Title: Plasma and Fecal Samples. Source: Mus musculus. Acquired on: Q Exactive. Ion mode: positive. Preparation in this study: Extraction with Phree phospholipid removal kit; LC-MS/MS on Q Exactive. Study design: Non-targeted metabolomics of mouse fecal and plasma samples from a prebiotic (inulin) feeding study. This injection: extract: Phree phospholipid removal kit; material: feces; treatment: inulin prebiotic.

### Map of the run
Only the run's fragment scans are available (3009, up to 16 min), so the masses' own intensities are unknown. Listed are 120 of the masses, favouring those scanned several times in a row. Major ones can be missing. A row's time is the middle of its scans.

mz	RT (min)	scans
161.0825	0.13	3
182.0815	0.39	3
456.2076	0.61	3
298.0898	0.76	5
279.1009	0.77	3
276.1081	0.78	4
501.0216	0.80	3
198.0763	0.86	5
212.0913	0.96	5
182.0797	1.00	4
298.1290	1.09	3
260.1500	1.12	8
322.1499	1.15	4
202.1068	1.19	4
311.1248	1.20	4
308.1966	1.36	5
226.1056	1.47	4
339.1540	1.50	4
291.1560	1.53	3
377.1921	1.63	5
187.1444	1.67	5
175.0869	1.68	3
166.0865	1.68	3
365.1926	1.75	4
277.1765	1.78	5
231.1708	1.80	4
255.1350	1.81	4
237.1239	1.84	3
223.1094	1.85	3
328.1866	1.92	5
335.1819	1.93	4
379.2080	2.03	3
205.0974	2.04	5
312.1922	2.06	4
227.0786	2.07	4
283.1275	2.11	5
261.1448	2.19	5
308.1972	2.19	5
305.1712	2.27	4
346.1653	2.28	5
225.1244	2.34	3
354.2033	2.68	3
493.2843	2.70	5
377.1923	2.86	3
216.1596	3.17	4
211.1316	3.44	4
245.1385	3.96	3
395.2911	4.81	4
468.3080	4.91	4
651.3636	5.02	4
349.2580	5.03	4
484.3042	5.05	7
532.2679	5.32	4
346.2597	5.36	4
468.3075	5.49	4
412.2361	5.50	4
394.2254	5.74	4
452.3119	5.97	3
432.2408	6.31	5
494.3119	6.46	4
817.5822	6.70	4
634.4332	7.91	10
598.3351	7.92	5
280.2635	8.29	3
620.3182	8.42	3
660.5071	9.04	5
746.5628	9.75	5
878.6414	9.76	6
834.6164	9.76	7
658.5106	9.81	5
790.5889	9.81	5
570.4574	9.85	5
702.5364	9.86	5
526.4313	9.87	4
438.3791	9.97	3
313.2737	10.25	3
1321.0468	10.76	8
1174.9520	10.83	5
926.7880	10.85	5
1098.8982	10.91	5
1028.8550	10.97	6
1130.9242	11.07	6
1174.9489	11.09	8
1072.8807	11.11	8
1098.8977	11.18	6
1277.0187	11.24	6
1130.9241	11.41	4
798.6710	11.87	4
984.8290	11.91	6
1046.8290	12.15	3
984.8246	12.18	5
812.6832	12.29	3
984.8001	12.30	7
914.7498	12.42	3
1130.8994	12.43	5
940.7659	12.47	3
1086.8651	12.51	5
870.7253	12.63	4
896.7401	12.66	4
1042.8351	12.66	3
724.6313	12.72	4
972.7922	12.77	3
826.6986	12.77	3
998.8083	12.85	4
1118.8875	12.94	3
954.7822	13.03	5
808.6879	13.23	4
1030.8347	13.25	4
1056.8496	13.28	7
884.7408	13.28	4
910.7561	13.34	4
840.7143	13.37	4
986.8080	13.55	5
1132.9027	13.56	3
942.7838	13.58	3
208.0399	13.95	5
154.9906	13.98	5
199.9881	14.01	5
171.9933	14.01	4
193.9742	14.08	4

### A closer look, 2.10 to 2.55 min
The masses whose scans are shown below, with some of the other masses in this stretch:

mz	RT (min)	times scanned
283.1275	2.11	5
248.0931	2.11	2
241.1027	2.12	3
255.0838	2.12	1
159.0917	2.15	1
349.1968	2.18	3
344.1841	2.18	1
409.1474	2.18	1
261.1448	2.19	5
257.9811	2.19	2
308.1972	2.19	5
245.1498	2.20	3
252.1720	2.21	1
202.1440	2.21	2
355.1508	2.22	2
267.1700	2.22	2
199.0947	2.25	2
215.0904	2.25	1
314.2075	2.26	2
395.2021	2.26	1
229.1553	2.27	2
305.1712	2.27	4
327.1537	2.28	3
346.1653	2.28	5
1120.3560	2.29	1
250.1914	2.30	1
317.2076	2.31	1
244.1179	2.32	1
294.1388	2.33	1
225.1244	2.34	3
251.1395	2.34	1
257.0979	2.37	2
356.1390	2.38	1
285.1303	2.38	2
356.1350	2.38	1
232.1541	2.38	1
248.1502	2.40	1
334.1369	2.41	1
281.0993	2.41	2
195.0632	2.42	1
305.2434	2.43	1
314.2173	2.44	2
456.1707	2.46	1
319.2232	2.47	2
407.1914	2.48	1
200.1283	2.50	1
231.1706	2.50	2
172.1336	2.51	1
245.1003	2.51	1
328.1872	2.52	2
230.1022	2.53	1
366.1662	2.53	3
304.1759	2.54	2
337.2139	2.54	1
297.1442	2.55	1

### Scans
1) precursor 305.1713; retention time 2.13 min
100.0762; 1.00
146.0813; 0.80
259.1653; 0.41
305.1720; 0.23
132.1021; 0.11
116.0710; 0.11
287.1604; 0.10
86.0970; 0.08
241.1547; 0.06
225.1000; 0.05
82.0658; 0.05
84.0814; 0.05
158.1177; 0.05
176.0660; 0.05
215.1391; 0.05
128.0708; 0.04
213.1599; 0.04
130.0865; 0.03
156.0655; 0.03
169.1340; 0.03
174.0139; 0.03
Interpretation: Level 3: related to the [M+H]+ ion of a known compound, CC(NC(C(=O)O)C(C)O)C(=O)O, with +C6H11NO (+113.0841 Da). So [M+H]+ of C13H24N2O6. Treat the relationship as a lead only.
Assigned peaks:
82.0658: C5H8N+
84.0814: C5H10N+
100.0762: C5H10NO+
128.0708: C6H10NO2+
146.0813: C6H12NO3+
156.0655: C7H10NO3+
169.1340: C9H17N2O+
213.1599: C11H21N2O2+ loss of C2H4O4
215.1391: C10H19N2O3+ loss of C3H6O3
241.1547: C12H21N2O3+ loss of CH2O2 + H2O
259.1653: C12H23N2O4+ loss of CH2O2
287.1604: C13H23N2O5+ loss of H2O
305.1720: C13H25N2O6+ (precursor)

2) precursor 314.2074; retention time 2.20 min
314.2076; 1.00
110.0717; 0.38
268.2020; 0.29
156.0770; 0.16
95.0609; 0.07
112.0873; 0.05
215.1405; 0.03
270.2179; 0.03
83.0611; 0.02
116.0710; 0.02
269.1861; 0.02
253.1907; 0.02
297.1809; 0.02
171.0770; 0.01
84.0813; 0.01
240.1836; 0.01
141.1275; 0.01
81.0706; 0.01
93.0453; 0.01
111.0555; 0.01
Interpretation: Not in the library, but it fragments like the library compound (CCCCCC(CC)NC(Cc1cnc[nH]1)C(=O)O) offset by +46.0055 = +CH2O2. So [M+H]+ of C15H27N3O4. Treat the relationship as a lead only.
Assigned peaks:
83.0611: C4H7N2+
93.0453: C5H5N2+
95.0609: C5H7N2+
110.0717: C5H8N3+
112.0873: C5H10N3+
156.0770: C6H10N3O2+
268.2020: C14H26N3O2+ loss of CH2O2
270.2179: C14H28N3O2+ loss of CO2
314.2076: C15H28N3O4+ (precursor)

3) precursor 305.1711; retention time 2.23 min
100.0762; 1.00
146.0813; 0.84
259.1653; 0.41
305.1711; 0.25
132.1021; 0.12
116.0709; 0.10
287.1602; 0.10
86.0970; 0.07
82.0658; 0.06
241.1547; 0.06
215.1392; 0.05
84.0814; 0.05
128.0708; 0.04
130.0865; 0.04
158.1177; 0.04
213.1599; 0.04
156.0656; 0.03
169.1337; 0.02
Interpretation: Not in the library, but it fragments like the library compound (CC(NC(C(=O)O)C(C)O)C(=O)O) offset by +113.0841 = +C6H11NO. So [M+H]+ of C13H24N2O6. The scaffold is a hypothesis.
Assigned peaks:
82.0658: C5H8N+
84.0814: C5H10N+
100.0762: C5H10NO+
128.0708: C6H10NO2+
146.0813: C6H12NO3+
156.0656: C7H10NO3+
169.1337: C9H17N2O+
213.1599: C11H21N2O2+ loss of C2H4O4
215.1392: C10H19N2O3+ loss of C3H6O3
241.1547: C12H21N2O3+ loss of CH2O2 + H2O
259.1653: C12H23N2O4+ loss of CH2O2
287.1602: C13H23N2O5+ loss of H2O
305.1711: C13H25N2O6+ (precursor)

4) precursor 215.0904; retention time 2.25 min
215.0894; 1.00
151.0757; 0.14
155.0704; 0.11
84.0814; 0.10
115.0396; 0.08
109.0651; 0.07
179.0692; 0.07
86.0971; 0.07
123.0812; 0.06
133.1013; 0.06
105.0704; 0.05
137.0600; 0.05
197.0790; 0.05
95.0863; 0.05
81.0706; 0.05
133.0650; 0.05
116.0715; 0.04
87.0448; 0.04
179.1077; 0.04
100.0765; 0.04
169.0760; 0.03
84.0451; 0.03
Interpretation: Losses from the precursor: H2O to 197.0790, 2 H2O to 179.0692, C2H4O2 to 155.0704, CH2O2 + H2O to 151.0757. Small ions: 123.0812 C8H11O+, 115.0396 C5H7O3+, 109.0651 C7H9O+, 105.0704 C8H9+, 95.0863 C7H11+, 87.0448 C4H7O2+, 84.0814 C5H10N+, 84.0451 C4H6NO+, 81.0706 C6H9+.

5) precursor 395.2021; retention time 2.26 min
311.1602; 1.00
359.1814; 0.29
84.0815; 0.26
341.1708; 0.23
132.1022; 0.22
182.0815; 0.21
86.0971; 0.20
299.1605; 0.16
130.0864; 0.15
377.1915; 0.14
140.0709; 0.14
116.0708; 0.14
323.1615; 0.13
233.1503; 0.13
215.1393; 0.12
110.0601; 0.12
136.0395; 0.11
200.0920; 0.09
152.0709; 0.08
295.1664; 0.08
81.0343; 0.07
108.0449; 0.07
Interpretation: Ion formula probably C16H31N2O9+. This scan alone may not settle the call.
Assigned peaks:
81.0343: C5H5O+
84.0815: C5H10N+
86.0971: C5H12N+
108.0449: C6H6NO+
110.0601: C6H8NO+
116.0708: C5H10NO2+
130.0864: C6H12NO2+
132.1022: C6H14NO2+
136.0395: C7H6NO2+
140.0709: C7H10NO2+
152.0709: C8H10NO2+
182.0815: C9H12NO3+
200.0920: C9H14NO4+
215.1393: C10H19N2O3+
233.1503: C10H21N2O4+
295.1664: C15H23N2O4+
299.1605: C14H23N2O5+
311.1602: C15H23N2O5+
323.1615: C16H23N2O5+
341.1708: C16H25N2O6+ loss of 3 H2O
359.1814: C16H27N2O7+ loss of 2 H2O
377.1915: C16H29N2O8+ loss of H2O

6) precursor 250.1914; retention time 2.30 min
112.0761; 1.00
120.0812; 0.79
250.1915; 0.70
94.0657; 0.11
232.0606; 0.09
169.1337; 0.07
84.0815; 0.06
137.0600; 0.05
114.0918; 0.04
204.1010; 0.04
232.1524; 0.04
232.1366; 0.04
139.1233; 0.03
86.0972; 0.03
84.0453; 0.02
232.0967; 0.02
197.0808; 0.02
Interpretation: Ion formula C14H24N3O+; adduct and structure open.
Assigned peaks:
84.0815: C5H10N+
94.0657: C6H8N+
112.0761: C6H10NO+
114.0918: C6H12NO+
120.0812: C8H10N+
169.1337: C9H17N2O+ loss of C5H7N
250.1915: C14H24N3O+ (precursor)

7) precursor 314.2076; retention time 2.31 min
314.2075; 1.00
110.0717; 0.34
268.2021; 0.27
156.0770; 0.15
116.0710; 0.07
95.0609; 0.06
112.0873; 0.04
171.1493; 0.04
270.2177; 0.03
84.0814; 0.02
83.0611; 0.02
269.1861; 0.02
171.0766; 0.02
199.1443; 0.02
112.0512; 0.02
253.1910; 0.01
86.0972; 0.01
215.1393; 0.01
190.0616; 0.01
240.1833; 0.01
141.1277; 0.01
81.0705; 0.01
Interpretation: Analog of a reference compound (CCCCCCCCC(=O)NC(Cc1c[nH]cn1)C(=O)O); mass difference +18.0106, +H2O. That gives C15H28N3O4+. Suggests water added: a hydrated form, or a less dehydrated ion of the same compound. The scaffold is a hypothesis.
Assigned peaks:
81.0705: C6H9+
83.0611: C4H7N2+
84.0814: C5H10N+
86.0972: C5H12N+
95.0609: C5H7N2+
110.0717: C5H8N3+
112.0873: C5H10N3+
116.0710: C5H10NO2+
141.1277: C9H17O+
156.0770: C6H10N3O2+
253.1910: C14H25N2O2+ loss of CH3NO2
268.2021: C14H26N3O2+ loss of CH2O2
269.1861: C14H25N2O3+ loss of CH3NO
270.2177: C14H28N3O2+ loss of CO2
314.2075: C15H28N3O4+ (precursor)

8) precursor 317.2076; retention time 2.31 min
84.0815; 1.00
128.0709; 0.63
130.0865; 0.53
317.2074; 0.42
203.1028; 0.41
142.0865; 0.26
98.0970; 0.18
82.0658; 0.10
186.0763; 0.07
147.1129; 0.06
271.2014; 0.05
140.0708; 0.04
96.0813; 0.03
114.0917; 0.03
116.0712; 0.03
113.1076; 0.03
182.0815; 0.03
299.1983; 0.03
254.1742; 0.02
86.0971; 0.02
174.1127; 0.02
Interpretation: Ion C15H29N2O5+, likely [M+H]+ of C15H28N2O5; structure open. Likely class: Carboxylic acids and derivatives.
Assigned peaks:
82.0658: C5H8N+
84.0815: C5H10N+
98.0970: C6H12N+
128.0709: C6H10NO2+
130.0865: C6H12NO2+
142.0865: C7H12NO2+
147.1129: C6H15N2O2+
186.0763: C8H12NO4+
203.1028: C8H15N2O4+
271.2014: C14H27N2O3+ loss of CH2O2
317.2074: C15H29N2O5+ (precursor)

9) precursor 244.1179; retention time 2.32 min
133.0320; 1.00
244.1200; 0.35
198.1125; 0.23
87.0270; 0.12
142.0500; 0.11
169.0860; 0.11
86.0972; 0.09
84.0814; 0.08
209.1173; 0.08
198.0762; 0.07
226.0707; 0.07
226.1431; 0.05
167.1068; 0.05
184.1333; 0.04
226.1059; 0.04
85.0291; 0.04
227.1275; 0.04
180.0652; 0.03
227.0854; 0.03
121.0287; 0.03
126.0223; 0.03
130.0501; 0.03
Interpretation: Ion formula probably C11H18NO5+.

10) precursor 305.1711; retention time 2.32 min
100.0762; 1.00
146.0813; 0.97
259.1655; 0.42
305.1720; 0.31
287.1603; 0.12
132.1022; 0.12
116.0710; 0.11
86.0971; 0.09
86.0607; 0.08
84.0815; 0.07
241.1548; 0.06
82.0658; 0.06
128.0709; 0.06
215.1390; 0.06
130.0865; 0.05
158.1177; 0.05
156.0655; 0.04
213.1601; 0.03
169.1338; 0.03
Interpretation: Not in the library, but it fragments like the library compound (CC(NC(C(=O)O)C(C)O)C(=O)O) offset by +113.0841 = +C6H11NO. So [M+H]+ of C13H24N2O6. The scaffold is a hypothesis.
Assigned peaks:
82.0658: C5H8N+
84.0815: C5H10N+
100.0762: C5H10NO+
128.0709: C6H10NO2+
146.0813: C6H12NO3+
156.0655: C7H10NO3+
169.1338: C9H17N2O+
213.1601: C11H21N2O2+ loss of C2H4O4
215.1390: C10H19N2O3+ loss of C3H6O3
241.1548: C12H21N2O3+ loss of CH2O2 + H2O
259.1655: C12H23N2O4+ loss of CH2O2
287.1603: C13H23N2O5+ loss of H2O
305.1720: C13H25N2O6+ (precursor)

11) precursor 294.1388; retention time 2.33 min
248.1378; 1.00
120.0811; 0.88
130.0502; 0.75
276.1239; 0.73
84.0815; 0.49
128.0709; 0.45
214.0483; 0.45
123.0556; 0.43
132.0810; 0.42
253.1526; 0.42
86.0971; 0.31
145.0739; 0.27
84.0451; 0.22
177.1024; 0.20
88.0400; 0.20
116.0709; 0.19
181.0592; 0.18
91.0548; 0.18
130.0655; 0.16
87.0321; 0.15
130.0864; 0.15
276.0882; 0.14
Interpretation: Small ions: 132.0810 C9H10N+, 130.0864 C6H12NO2+, 130.0655 C9H8N+, 130.0502 C5H8NO3+, 128.0709 C6H10NO2+, 123.0556 C6H7N2O+, 120.0811 C8H10N+, 116.0709 C5H10NO2+, 91.0548 C7H7+, 88.0400 C3H6NO2+, 86.0971 C5H12N+, 84.0815 C5H10N+, 84.0451 C4H6NO+.

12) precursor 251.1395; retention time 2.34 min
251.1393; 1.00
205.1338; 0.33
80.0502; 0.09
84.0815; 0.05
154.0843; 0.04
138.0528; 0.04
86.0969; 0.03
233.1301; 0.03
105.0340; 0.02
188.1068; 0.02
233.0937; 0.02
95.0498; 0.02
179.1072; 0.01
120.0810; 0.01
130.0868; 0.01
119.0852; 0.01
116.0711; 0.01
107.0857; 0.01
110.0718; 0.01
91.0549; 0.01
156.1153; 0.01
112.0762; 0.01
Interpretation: Ion formula probably C13H19N2O3+. Another ion of the same compound would help confirm this.
Assigned peaks:
80.0502: C5H6N+
84.0815: C5H10N+
86.0969: C5H12N+
95.0498: C6H7O+
105.0340: C7H5O+
179.1072: C11H15O2+ loss of C2H4N2O
188.1068: C12H14NO+ loss of CH5NO2
205.1338: C12H17N2O+ loss of CH2O2
251.1393: C13H19N2O3+ (precursor)

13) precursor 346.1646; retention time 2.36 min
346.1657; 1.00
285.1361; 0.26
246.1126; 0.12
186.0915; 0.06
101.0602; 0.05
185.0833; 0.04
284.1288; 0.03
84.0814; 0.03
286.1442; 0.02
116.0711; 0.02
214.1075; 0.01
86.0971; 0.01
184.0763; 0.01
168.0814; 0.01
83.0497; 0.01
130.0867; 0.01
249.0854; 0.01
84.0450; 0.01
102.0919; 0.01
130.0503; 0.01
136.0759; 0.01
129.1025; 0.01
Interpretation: Level 4: C19H24NO5+.
Assigned peaks:
84.0814: C5H10N+
86.0971: C5H12N+
101.0602: C5H9O2+
116.0711: C5H10NO2+
185.0833: C12H11NO+•
186.0915: C12H12NO+
214.1075: C10H16NO4+
246.1126: C14H16NO3+
284.1288: C17H18NO3+ loss of C2H6O2
285.1361: C17H19NO3+•
286.1442: C17H20NO3+ loss of C2H4O2
346.1657: C19H24NO5+ (precursor)

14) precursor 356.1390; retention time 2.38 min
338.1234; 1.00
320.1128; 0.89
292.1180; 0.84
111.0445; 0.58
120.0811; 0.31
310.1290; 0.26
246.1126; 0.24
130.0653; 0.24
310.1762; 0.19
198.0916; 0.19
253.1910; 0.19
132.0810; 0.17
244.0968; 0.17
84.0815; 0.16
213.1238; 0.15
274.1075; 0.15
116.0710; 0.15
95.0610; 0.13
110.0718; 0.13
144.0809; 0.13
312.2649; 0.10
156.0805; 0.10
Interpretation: Small ions: 156.0805 C11H10N+, 144.0809 C10H10N+, 132.0810 C9H10N+, 130.0653 C9H8N+, 120.0811 C8H10N+, 116.0710 C5H10NO2+, 111.0445 C6H7O2+, 95.0610 C5H7N2+, 84.0815 C5H10N+.

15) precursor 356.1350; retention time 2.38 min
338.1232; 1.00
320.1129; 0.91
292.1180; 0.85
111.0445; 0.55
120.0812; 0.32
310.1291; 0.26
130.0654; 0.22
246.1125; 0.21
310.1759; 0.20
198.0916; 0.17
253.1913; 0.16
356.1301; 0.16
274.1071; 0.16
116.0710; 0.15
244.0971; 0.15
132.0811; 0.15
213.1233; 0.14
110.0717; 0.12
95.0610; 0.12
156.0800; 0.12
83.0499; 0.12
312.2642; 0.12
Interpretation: Ion C16H22NO8+, likely [M+H]+ of C16H21NO8; structure open.
Chance of each structure for C16H21NO8 [M+H]+:
COC1C(C(=O)NC(Cc2ccccc2)C(=O)O)OC(O)C(O)C1O (in silico) (0.10)
COC1C(O)OC(C(=O)NC(Cc2ccccc2)C(=O)O)C(O)C1O (in silico) (0.03)
other (0.87)
Assigned peaks:
83.0499: C5H7O+
111.0445: C6H7O2+
116.0710: C5H10NO2+
120.0812: C8H10N+
130.0654: C9H8N+
132.0811: C9H10N+
198.0916: C13H12NO+
244.0971: C14H14NO3+
246.1125: C14H16NO3+
274.1071: C15H16NO4+
292.1180: C15H18NO5+ loss of CH2O2 + H2O
310.1291: C15H20NO6+ loss of CH2O2
320.1129: C16H18NO6+ loss of 2 H2O
338.1232: C16H20NO7+ loss of H2O

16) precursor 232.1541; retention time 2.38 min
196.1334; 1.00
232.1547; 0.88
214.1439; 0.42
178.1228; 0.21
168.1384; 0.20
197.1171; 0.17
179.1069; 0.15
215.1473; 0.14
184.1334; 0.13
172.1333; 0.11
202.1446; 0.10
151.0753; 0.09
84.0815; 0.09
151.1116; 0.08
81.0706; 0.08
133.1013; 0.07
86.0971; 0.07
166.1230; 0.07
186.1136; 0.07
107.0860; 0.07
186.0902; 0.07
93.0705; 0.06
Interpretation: Ion formula C11H22NO4+; adduct and structure open.
Assigned peaks:
81.0706: C6H9+
84.0815: C5H10N+
86.0971: C5H12N+
93.0705: C7H9+
107.0860: C8H11+
133.1013: C10H13+
151.0753: C9H11O2+
151.1116: C10H15O+
166.1230: C10H16NO+
168.1384: C10H18NO+ loss of CH2O2 + H2O
172.1333: C9H18NO2+ loss of C2H4O2
178.1228: C11H16NO+ loss of 3 H2O
179.1069: C11H15O2+ loss of 2 H2O + NH3
184.1334: C10H18NO2+ loss of CH4O2
186.1136: C9H16NO3+ loss of C2H6O
196.1334: C11H18NO2+ loss of 2 H2O
197.1171: C11H17O3+ loss of H2O + NH3
202.1446: C10H20NO3+ loss of CH2O
214.1439: C11H20NO3+ loss of H2O
232.1547: C11H22NO4+ (precursor)

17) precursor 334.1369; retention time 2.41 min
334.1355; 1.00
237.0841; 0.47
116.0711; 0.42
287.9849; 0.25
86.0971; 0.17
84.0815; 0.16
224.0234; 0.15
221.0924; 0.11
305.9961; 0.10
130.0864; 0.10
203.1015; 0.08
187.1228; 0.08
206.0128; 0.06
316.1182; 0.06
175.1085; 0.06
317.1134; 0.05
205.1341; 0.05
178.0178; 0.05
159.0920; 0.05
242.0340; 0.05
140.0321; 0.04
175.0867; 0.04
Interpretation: Small ions: 159.0920 C10H11N2+, 116.0711 C5H10NO2+, 86.0971 C5H12N+, 84.0815 C5H10N+.

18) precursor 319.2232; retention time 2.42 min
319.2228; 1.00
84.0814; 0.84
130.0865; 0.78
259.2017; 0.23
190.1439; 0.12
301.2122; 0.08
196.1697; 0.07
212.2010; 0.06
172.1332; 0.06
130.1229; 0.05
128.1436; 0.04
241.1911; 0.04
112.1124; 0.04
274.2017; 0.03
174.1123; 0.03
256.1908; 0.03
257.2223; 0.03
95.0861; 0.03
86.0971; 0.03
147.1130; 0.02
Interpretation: Ion C15H31N2O5+, likely [M+H]+ of C15H30N2O5; structure open.
Assigned peaks:
84.0814: C5H10N+
112.1124: C7H14N+
128.1436: C8H18N+
130.0865: C6H12NO2+
130.1229: C7H16NO+
172.1332: C9H18NO2+
190.1439: C9H20NO3+
196.1697: C12H22NO+
212.2010: C13H26NO+
241.1911: C13H25N2O2+ loss of C2H6O3
259.2017: C13H27N2O3+ loss of C2H4O2
301.2122: C15H29N2O4+ loss of H2O
319.2228: C15H31N2O5+ (precursor)

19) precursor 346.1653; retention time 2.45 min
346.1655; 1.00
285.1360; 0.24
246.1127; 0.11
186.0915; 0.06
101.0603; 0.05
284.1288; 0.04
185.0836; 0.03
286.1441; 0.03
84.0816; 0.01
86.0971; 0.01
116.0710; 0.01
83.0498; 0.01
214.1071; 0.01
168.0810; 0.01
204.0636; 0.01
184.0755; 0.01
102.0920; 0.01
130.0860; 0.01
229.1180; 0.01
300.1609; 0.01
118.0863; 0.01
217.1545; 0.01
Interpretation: Ion C19H24NO5+; neutral C19H23NO5, RDBE 9; structure open.
Assigned peaks:
83.0498: C5H7O+
84.0816: C5H10N+
86.0971: C5H12N+
101.0603: C5H9O2+
116.0710: C5H10NO2+
185.0836: C12H11NO+•
186.0915: C12H12NO+
246.1127: C14H16NO3+
284.1288: C17H18NO3+ loss of C2H6O2
285.1360: C17H19NO3+•
286.1441: C17H20NO3+ loss of C2H4O2
346.1655: C19H24NO5+ (precursor)

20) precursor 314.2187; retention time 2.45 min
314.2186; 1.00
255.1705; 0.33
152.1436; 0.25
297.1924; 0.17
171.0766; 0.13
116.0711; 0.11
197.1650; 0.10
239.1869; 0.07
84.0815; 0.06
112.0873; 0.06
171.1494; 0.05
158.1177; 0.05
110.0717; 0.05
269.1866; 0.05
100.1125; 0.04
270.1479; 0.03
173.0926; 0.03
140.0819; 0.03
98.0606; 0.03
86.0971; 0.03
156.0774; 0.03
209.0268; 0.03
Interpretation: Formula only (level 4): C14H27N5O3, [M+H]+.
Assigned peaks:
84.0815: C5H10N+
86.0971: C5H12N+
98.0606: C5H8NO+
100.1125: C6H14N+
110.0717: C5H8N3+
112.0873: C5H10N3+
116.0711: C5H10NO2+
140.0819: C6H10N3O+
152.1436: C10H18N+
156.0774: C6H10N3O2+
158.1177: C8H16NO2+
171.0766: C7H11N2O3+
171.1494: C9H19N2O+
173.0926: C7H13N2O3+
197.1650: C11H21N2O+
239.1869: C12H23N4O+ loss of C2H5NO2
255.1705: C13H23N2O3+ loss of CH5N3
297.1924: C14H25N4O3+ loss of NH3
314.2186: C14H28N5O3+ (precursor)

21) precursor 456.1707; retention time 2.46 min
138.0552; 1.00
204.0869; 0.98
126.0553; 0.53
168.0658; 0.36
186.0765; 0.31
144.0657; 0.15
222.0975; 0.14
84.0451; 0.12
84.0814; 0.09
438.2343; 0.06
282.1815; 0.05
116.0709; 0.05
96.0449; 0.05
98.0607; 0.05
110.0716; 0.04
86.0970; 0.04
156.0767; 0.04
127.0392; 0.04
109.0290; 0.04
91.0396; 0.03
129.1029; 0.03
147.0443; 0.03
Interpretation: Ion C17H30NO13+, likely [M+H]+ of C17H29NO13; structure open.
Assigned peaks:
84.0451: C4H6NO+
84.0814: C5H10N+
96.0449: C5H6NO+
98.0607: C5H8NO+
116.0709: C5H10NO2+
126.0553: C6H8NO2+
138.0552: C7H8NO2+
144.0657: C6H10NO3+
168.0658: C8H10NO3+
186.0765: C8H12NO4+
204.0869: C8H14NO5+
222.0975: C8H16NO6+

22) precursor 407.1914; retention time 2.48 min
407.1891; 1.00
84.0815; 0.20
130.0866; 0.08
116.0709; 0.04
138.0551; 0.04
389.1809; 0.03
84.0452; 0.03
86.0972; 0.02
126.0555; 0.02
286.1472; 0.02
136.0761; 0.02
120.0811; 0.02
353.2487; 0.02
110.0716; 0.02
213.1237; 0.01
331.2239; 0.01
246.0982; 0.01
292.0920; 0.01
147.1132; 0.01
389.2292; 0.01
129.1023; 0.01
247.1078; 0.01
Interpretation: Losses from the precursor: H2O to 389.1809. Small ions: 147.1132 C6H15N2O2+, 136.0761 C8H10NO+, 130.0866 C6H12NO2+, 126.0555 C6H8NO2+, 120.0811 C8H10N+, 116.0709 C5H10NO2+, 86.0972 C5H12N+, 84.0815 C5H10N+, 84.0452 C4H6NO+. Formula candidates: C19H27N4O6+, score 0.10.

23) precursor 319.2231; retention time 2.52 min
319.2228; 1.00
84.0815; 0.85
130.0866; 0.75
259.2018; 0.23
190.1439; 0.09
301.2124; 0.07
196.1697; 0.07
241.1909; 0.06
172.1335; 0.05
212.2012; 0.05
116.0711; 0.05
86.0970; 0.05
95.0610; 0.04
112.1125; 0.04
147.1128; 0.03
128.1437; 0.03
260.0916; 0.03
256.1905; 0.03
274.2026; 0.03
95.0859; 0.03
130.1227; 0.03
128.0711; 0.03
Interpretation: Ion C15H31N2O5+, likely [M+H]+ of C15H30N2O5; structure open. Likely class: Carboxylic acids and derivatives.
Assigned peaks:
84.0815: C5H10N+
86.0970: C5H12N+
95.0610: C5H7N2+
112.1125: C7H14N+
116.0711: C5H10NO2+
130.0866: C6H12NO2+
147.1128: C6H15N2O2+
172.1335: C9H18NO2+
190.1439: C9H20NO3+
196.1697: C12H22NO+
212.2012: C13H26NO+
241.1909: C13H25N2O2+ loss of C2H6O3
259.2018: C13H27N2O3+ loss of C2H4O2
301.2124: C15H29N2O4+ loss of H2O
319.2228: C15H31N2O5+ (precursor)

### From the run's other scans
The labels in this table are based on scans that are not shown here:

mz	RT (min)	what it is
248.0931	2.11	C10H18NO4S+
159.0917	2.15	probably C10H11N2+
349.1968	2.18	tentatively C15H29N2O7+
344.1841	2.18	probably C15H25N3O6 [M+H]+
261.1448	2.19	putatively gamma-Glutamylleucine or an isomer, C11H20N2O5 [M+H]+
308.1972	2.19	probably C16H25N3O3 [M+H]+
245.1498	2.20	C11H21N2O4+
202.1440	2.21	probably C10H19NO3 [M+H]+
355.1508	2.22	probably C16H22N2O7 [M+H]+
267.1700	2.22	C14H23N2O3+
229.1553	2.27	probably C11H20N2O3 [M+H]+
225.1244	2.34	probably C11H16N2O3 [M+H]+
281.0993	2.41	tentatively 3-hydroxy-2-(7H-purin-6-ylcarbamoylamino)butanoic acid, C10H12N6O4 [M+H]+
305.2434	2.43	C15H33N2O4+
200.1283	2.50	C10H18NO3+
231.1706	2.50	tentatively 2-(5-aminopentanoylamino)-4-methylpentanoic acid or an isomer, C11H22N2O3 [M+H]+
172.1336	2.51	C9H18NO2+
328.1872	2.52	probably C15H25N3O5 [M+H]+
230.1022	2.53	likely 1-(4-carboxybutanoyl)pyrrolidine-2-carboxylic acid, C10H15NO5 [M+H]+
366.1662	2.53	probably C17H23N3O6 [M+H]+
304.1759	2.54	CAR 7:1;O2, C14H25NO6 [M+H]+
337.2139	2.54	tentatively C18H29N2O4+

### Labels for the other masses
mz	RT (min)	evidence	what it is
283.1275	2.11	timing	probably [M+Na]+ of the molecule that gives 261.1448 (putatively gamma-Glutamylleucine or an isomer)
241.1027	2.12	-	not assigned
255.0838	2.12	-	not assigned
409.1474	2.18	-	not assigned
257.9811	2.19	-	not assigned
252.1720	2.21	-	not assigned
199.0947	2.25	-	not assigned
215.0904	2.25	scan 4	not assigned
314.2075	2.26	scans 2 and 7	probably C15H27N3O4 [M+H]+
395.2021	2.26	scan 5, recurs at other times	tentatively C16H31N2O9+ (perhaps background, or a peak's tail)
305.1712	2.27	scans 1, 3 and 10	probably C13H24N2O6 [M+H]+
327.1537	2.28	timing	probably [M+Na]+ of the molecule that gives 305.1712 (C13H24N2O6)
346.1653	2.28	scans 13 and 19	C19H24NO5+
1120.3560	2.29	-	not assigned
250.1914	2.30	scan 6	C14H24N3O+
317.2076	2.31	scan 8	probably C15H28N2O5 [M+H]+
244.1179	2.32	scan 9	tentatively C11H18NO5+
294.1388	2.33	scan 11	not assigned
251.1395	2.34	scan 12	tentatively C13H19N2O3+
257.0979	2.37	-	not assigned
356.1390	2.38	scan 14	not assigned
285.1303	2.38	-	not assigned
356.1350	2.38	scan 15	probably C16H21NO8 [M+H]+
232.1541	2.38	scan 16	C11H22NO4+
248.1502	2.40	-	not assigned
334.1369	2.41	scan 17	not assigned
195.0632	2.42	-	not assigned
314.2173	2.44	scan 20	probably C14H27N5O3 [M+H]+
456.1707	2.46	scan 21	probably C17H29NO13 [M+H]+
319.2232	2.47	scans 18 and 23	probably C15H30N2O5 [M+H]+
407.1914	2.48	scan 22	not assigned
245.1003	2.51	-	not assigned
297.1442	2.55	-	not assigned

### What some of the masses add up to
- At 2.19 min, 2 masses probably come from one molecule, putatively gamma-Glutamylleucine or an isomer (C11H20N2O5): 261.1448 [M+H]+ and 283.1275 [M+Na]+.
- At 2.27 min, 2 masses probably come from one molecule, C13H24N2O6: 305.1712 [M+H]+ and 327.1537 [M+Na]+.